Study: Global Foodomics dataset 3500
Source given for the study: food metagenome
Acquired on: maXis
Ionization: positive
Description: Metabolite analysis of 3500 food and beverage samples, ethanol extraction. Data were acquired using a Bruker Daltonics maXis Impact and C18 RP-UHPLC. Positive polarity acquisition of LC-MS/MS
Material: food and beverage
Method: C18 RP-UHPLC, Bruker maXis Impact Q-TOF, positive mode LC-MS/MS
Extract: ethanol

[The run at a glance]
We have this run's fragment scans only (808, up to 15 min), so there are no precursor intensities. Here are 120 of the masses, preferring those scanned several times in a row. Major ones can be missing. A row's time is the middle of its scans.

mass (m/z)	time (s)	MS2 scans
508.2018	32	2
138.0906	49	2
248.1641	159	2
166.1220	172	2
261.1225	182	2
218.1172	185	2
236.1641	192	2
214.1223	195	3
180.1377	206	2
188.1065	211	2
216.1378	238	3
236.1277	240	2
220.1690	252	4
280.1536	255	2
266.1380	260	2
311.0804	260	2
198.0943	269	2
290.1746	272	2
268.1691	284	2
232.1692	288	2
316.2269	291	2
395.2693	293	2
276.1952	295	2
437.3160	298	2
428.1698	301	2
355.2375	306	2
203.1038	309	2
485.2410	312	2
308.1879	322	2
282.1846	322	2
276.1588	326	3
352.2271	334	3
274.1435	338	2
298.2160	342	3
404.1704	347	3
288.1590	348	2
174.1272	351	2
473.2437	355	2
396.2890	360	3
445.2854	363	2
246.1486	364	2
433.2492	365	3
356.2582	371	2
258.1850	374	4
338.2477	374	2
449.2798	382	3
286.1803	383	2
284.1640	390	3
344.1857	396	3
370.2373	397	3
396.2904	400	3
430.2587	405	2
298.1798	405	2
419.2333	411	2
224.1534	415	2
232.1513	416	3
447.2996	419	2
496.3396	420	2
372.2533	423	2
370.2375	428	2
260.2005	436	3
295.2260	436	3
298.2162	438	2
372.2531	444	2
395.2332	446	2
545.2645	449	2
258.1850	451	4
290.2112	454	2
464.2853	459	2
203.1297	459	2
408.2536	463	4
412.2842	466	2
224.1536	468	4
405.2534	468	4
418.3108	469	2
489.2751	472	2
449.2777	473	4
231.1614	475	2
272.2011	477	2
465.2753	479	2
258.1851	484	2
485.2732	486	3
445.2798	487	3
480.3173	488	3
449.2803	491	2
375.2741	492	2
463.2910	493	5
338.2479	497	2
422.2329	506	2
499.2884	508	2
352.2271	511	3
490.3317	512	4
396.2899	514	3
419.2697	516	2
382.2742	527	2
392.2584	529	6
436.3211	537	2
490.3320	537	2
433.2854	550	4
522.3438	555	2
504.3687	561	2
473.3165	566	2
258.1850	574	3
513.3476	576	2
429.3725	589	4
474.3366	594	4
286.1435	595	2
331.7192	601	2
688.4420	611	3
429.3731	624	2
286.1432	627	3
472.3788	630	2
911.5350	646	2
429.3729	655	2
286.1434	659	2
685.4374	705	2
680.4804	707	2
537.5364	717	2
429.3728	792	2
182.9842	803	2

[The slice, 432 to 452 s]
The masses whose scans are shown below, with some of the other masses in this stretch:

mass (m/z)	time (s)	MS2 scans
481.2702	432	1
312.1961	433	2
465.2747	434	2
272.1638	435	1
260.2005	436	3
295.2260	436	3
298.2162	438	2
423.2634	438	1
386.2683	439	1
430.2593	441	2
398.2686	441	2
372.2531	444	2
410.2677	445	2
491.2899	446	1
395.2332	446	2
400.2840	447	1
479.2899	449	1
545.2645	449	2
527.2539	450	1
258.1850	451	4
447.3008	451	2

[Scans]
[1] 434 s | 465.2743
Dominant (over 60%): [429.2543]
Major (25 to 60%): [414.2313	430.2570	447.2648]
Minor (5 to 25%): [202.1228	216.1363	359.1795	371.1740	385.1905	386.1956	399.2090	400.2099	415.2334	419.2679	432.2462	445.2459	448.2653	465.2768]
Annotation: Ion C28H37N2O4+, likely [M+H]+ of C28H36N2O4; structure open.
Peak assignments:
  216.1363 C14H18NO+
  385.1905 C25H25N2O2+
  419.2679 C27H35N2O2+ (loss of CH2O2)
  429.2543 C28H33N2O2+ (loss of 2 H2O)
  447.2648 C28H35N2O3+ (loss of H2O)

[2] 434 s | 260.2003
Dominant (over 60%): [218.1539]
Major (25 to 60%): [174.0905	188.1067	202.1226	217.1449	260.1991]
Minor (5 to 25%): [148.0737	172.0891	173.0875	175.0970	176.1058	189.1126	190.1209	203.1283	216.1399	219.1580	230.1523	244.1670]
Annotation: Ion C17H26NO+, likely [M+H]+ of C17H25NO; structure open.
Peak assignments:
  148.0737 C9H10NO+
  174.0905 C11H12NO+ (loss of C6H14)
  176.1058 C11H14NO+ (loss of C6H12)
  188.1067 C12H14NO+ (loss of C5H12)
  190.1209 C12H16NO+ (loss of C5H10)
  218.1539 C14H20NO+ (loss of C3H6)
  230.1523 C15H20NO+ (loss of C2H6)
  244.1670 C16H22NO+ (loss of CH4)
  260.1991 C17H26NO+ (precursor)

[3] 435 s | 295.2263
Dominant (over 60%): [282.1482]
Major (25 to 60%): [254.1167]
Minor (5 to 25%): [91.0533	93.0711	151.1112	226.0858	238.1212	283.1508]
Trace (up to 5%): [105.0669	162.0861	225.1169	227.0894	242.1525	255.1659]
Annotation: Composition C18H31O3+; not identified further. A better scan would help confirm this. Some main peaks are unassigned, so the spectrum may be mixed.

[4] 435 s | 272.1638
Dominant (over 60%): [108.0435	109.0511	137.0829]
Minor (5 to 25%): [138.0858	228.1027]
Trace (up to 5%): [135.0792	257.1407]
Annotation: Ion C17H22NO2+, likely [M+H]+ of C17H21NO2; structure open.
Peak assignments:
  108.0435 C6H6NO+
  135.0792 C9H11O+
  228.1027 C14H14NO2+ (loss of C3H8)

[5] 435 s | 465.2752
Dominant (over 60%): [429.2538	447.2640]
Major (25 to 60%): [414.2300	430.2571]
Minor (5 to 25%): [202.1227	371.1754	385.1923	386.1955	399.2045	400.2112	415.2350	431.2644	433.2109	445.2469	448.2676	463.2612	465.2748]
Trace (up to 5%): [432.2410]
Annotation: Ion C28H37N2O4+, likely [M+H]+ of C28H36N2O4; structure open.
Peak assignments:
  385.1923 C25H25N2O2+
  399.2045 C26H27N2O2+
  429.2538 C28H33N2O2+ (loss of 2 H2O)
  447.2640 C28H35N2O3+ (loss of H2O)
  465.2748 C28H37N2O4+ (precursor)

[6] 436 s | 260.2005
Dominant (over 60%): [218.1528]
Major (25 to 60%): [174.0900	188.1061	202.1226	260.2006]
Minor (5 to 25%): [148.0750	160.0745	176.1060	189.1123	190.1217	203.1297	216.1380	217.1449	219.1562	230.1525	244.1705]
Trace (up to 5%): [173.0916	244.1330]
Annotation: Ion C17H26NO+, likely [M+H]+ of C17H25NO; structure open.
Peak assignments:
  148.0750 C9H10NO+
  160.0745 C10H10NO+
  174.0900 C11H12NO+ (loss of C6H14)
  176.1060 C11H14NO+ (loss of C6H12)
  188.1061 C12H14NO+ (loss of C5H12)
  190.1217 C12H16NO+ (loss of C5H10)
  216.1380 C14H18NO+ (loss of C3H8)
  218.1528 C14H20NO+ (loss of C3H6)
  230.1525 C15H20NO+ (loss of C2H6)
  244.1705 C16H22NO+ (loss of CH4)
  260.2006 C17H26NO+ (precursor)

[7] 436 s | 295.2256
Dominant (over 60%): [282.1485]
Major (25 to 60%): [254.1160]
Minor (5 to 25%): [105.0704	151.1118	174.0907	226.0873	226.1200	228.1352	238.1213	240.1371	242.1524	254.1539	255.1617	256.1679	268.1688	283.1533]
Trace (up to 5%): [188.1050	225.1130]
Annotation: Composition C18H31O3+; not identified further. A better scan would help confirm this. Some main peaks are unassigned, so the spectrum may be mixed.

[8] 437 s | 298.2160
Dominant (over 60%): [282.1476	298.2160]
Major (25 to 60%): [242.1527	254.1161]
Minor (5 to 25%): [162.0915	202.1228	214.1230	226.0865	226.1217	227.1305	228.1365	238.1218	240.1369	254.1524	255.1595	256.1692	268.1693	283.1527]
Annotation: Mass differences fit C3H6 to 256.1692, C4H8 to 242.1527. No formula scored well. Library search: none.

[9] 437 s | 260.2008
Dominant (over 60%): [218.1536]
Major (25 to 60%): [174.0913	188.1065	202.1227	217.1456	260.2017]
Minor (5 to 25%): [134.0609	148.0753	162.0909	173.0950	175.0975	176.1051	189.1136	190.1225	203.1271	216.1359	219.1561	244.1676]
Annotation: Ion C17H26NO+, likely [M+H]+ of C17H25NO; structure open.
Peak assignments:
  134.0609 C8H8NO+
  148.0753 C9H10NO+
  162.0909 C10H12NO+ (loss of C7H14)
  173.0950 C12H13O+ (loss of C5H13N)
  174.0913 C11H12NO+ (loss of C6H14)
  176.1051 C11H14NO+ (loss of C6H12)
  188.1065 C12H14NO+ (loss of C5H12)
  190.1225 C12H16NO+ (loss of C5H10)
  216.1359 C14H18NO+ (loss of C3H8)
  218.1536 C14H20NO+ (loss of C3H6)
  244.1676 C16H22NO+ (loss of CH4)
  260.2017 C17H26NO+ (precursor)

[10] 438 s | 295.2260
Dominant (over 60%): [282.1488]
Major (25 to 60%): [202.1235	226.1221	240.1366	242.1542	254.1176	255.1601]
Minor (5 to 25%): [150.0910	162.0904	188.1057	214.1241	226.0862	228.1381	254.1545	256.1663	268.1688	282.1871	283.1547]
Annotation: Composition C18H31O3+; not identified further. A better scan would help confirm this. Some main peaks are unassigned, so the spectrum may be mixed.

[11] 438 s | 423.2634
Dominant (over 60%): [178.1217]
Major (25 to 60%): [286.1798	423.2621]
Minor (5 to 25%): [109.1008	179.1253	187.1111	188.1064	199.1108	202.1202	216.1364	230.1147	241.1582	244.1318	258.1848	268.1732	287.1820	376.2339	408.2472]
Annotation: Ion formula probably C26H35N2O3+.
Peak assignments:
  109.1008 C8H13+
  178.1217 C11H16NO+
  187.1111 C13H15O+
  188.1064 C12H14NO+
  199.1108 C14H15O+
  216.1364 C14H18NO+
  230.1147 C14H16NO2+
  241.1582 C17H21O+
  244.1318 C15H18NO2+
  258.1848 C17H24NO+
  286.1798 C18H24NO2+
  423.2621 C26H35N2O3+ (precursor)

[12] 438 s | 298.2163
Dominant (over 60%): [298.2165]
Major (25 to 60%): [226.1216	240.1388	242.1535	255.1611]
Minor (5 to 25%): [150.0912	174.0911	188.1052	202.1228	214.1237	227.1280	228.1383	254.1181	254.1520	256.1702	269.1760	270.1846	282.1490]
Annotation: Mass differences fit C2H4 to 270.1846, C3H6 to 256.1702, C4H8 to 242.1535. Tentative formulas, best first: C20H28NO+ 0.81. The first would be C20H27NO as [M+H]+. Under C20H28NO+: peaks explained: 270.1846 C18H24NO+, 256.1702 C17H22NO+, 254.1520 C17H20NO+, 242.1535 C16H20NO+, 240.1388 C16H18NO+, 228.1383 C15H18NO+, 226.1216 C15H16NO+, 188.1052 C12H14NO+, 174.0911 C11H12NO+, 150.0912 C9H12NO+. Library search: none.

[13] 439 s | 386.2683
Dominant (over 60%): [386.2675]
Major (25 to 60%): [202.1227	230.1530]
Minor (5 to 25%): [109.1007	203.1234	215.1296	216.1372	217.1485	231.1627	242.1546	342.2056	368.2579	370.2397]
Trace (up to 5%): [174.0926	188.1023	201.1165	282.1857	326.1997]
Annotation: Ion formula probably C24H36NO3+.
Peak assignments:
  109.1007 C8H13+
  216.1372 C14H18NO+
  230.1530 C15H20NO+
  242.1546 C16H20NO+
  282.1857 C19H24NO+
  342.2056 C21H28NO3+ (loss of C3H8)
  368.2579 C24H34NO2+ (loss of H2O)
  386.2675 C24H36NO3+ (precursor)

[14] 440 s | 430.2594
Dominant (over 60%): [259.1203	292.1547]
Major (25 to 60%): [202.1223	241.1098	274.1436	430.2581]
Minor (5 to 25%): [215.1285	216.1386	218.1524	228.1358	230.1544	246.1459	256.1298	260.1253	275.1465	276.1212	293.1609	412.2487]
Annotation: Mass differences fit H2O to 412.2487. Tentative formulas, best first: C25H36NO5+ 0.87. Under C25H36NO5+: assigned ions: 412.2487 C25H34NO4+, 292.1547 C16H22NO4+, 276.1212 C15H18NO4+, 274.1436 C16H20NO3+, 246.1459 C15H20NO2+, 230.1544 C15H20NO+, 228.1358 C15H18NO+, 218.1524 C14H20NO+, 216.1386 C14H18NO+, 215.1285 C11H19O4+. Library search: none.

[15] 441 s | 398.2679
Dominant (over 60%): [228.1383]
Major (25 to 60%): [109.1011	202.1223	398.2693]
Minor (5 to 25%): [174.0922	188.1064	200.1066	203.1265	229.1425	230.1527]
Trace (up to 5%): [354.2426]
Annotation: Ion C25H36NO3+, likely [M+H]+ of C25H35NO3; structure open.
Ranked candidates for C25H35NO3 [M+H]+:
  COC(=O)C1(C)CCCC2(C)C1CCC13C=C(C(C)C)C(CC21)C1C=NC(=O)C13 (in silico), p=0.15
  other, p=0.85
Peak assignments:
  109.1011 C8H13+
  188.1064 C12H14NO+
  200.1066 C13H14NO+
  228.1383 C15H18NO+
  230.1527 C15H20NO+
  354.2426 C23H32NO2+ (loss of C2H4O)
  398.2693 C25H36NO3+ (precursor)

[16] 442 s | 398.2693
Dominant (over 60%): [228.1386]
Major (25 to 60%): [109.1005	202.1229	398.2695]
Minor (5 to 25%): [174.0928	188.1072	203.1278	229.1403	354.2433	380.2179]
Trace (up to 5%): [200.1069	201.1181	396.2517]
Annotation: Ion C25H36NO3+, likely [M+H]+ of C25H35NO3; structure open.
Ranked candidates for C25H35NO3 [M+H]+:
  COC(=O)C1(C)CCCC2(C)C1CCC13C=C(C(C)C)C(CC21)C1C=NC(=O)C13 (in silico), p=0.15
  other, p=0.85
Peak assignments:
  109.1005 C8H13+
  188.1072 C12H14NO+
  200.1069 C13H14NO+
  228.1386 C15H18NO+
  354.2433 C23H32NO2+ (loss of C2H4O)
  398.2695 C25H36NO3+ (precursor)

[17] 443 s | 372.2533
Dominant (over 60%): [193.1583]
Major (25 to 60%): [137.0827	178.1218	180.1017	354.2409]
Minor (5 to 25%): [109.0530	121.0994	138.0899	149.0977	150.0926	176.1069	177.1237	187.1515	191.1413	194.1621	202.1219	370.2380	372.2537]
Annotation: Ion formula probably C23H34NO3+. This ion alone may not settle the call.
Peak assignments:
  121.0994 C9H13+
  138.0899 C8H12NO+
  176.1069 C11H14NO+
  178.1218 C11H16NO+
  180.1017 C10H14NO2+
  191.1413 C13H19O+
  193.1583 C13H21O+
  354.2409 C23H32NO2+ (loss of H2O)
  372.2537 C23H34NO3+ (precursor)

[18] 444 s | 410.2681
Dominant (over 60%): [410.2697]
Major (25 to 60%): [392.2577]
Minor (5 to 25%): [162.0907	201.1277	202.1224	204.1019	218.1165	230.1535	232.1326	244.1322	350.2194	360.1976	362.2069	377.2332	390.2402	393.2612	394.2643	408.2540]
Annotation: Ion formula probably C26H36NO3+.
Peak assignments:
  162.0907 C10H12NO+
  201.1277 C14H17O+
  204.1019 C12H14NO2+
  218.1165 C13H16NO2+
  230.1535 C15H20NO+
  232.1326 C14H18NO2+
  244.1322 C15H18NO2+
  362.2069 C24H28NO2+
  392.2577 C26H34NO2+ (loss of H2O)
  410.2697 C26H36NO3+ (precursor)

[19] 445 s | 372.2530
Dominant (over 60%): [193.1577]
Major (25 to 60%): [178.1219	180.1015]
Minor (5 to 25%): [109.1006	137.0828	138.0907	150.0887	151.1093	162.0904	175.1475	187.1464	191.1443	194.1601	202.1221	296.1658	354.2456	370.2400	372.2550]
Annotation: Ion formula probably C23H34NO3+. This ion alone may not settle the call.
Peak assignments:
  109.1006 C8H13+
  138.0907 C8H12NO+
  162.0904 C10H12NO+
  175.1475 C13H19+
  178.1219 C11H16NO+
  180.1015 C10H14NO2+
  187.1464 C14H19+
  193.1577 C13H21O+
  372.2550 C23H34NO3+ (precursor)

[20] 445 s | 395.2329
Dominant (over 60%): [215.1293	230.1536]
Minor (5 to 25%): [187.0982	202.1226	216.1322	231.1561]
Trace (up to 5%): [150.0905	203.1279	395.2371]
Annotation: Ion formula probably C24H31N2O3+.
Peak assignments:
  150.0905 C9H12NO+
  230.1536 C15H20NO+

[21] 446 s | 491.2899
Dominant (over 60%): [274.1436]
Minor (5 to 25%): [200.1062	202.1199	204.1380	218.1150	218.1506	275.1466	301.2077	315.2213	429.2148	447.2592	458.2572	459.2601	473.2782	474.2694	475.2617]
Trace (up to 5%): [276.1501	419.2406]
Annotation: Mass differences fit H2O to 473.2782. Tentative formulas, best first: C22H43N4O6S+ 0.19. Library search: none.

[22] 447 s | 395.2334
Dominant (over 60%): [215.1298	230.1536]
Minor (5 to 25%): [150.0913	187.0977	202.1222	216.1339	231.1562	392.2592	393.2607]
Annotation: Ion formula probably C24H31N2O3+.
Peak assignments:
  150.0913 C9H12NO+
  230.1536 C15H20NO+

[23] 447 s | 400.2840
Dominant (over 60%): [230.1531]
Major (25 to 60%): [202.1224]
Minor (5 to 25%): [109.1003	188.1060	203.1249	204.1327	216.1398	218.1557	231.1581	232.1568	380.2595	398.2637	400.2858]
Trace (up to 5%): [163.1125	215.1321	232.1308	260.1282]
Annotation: Ion formula probably C25H38NO3+.
Peak assignments:
  109.1003 C8H13+
  163.1125 C11H15O+
  188.1060 C12H14NO+
  230.1531 C15H20NO+
  232.1308 C14H18NO2+
  260.1282 C15H18NO3+
  400.2858 C25H38NO3+ (precursor)

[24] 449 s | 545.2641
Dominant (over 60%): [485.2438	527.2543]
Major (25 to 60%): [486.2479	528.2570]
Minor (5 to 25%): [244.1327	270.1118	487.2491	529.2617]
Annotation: Ion formula probably C32H37N2O6+.
Peak assignments:
  244.1327 C15H18NO2+
  270.1118 C16H16NO3+
  485.2438 C30H33N2O4+ (loss of C2H4O2)
  527.2543 C32H35N2O5+ (loss of H2O)

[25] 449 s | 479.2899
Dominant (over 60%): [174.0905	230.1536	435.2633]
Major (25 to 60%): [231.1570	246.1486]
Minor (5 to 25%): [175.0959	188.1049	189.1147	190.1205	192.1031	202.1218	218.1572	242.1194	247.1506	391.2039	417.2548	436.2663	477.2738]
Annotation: Ion formula probably C29H39N2O4+.
Peak assignments:
  174.0905 C11H12NO+
  188.1049 C12H14NO+
  190.1205 C12H16NO+
  230.1536 C15H20NO+
  246.1486 C15H20NO2+
  417.2548 C27H33N2O2+ (loss of C2H6O2)
  435.2633 C27H35N2O3+ (loss of C2H4O)

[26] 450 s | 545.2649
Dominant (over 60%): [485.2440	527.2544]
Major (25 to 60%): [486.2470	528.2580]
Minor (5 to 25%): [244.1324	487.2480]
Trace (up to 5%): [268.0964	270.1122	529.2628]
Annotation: Ion formula probably C32H37N2O6+.
Peak assignments:
  244.1324 C15H18NO2+
  268.0964 C16H14NO3+
  270.1122 C16H16NO3+
  485.2440 C30H33N2O4+ (loss of C2H4O2)
  527.2544 C32H35N2O5+ (loss of H2O)

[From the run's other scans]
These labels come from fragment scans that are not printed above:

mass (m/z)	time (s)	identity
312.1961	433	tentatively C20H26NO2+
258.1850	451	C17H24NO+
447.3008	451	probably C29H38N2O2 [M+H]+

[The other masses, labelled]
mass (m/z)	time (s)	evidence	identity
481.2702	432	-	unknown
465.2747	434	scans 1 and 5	probably C28H36N2O4 [M+H]+
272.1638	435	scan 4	probably C17H21NO2 [M+H]+
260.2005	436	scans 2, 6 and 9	probably C17H25NO [M+H]+
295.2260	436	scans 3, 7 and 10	probably C18H31O3+ (the spectrum may be mixed)
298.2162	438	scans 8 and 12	unknown
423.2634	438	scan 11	tentatively C26H35N2O3+
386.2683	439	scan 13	tentatively C24H36NO3+
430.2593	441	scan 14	unknown
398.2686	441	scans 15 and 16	probably C25H35NO3 [M+H]+
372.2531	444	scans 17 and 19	tentatively C23H34NO3+
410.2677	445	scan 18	tentatively C26H36NO3+
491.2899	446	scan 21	unknown
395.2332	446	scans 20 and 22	tentatively C24H31N2O3+
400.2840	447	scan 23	tentatively C25H38NO3+
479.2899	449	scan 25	tentatively C29H39N2O4+
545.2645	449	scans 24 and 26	tentatively C32H37N2O6+
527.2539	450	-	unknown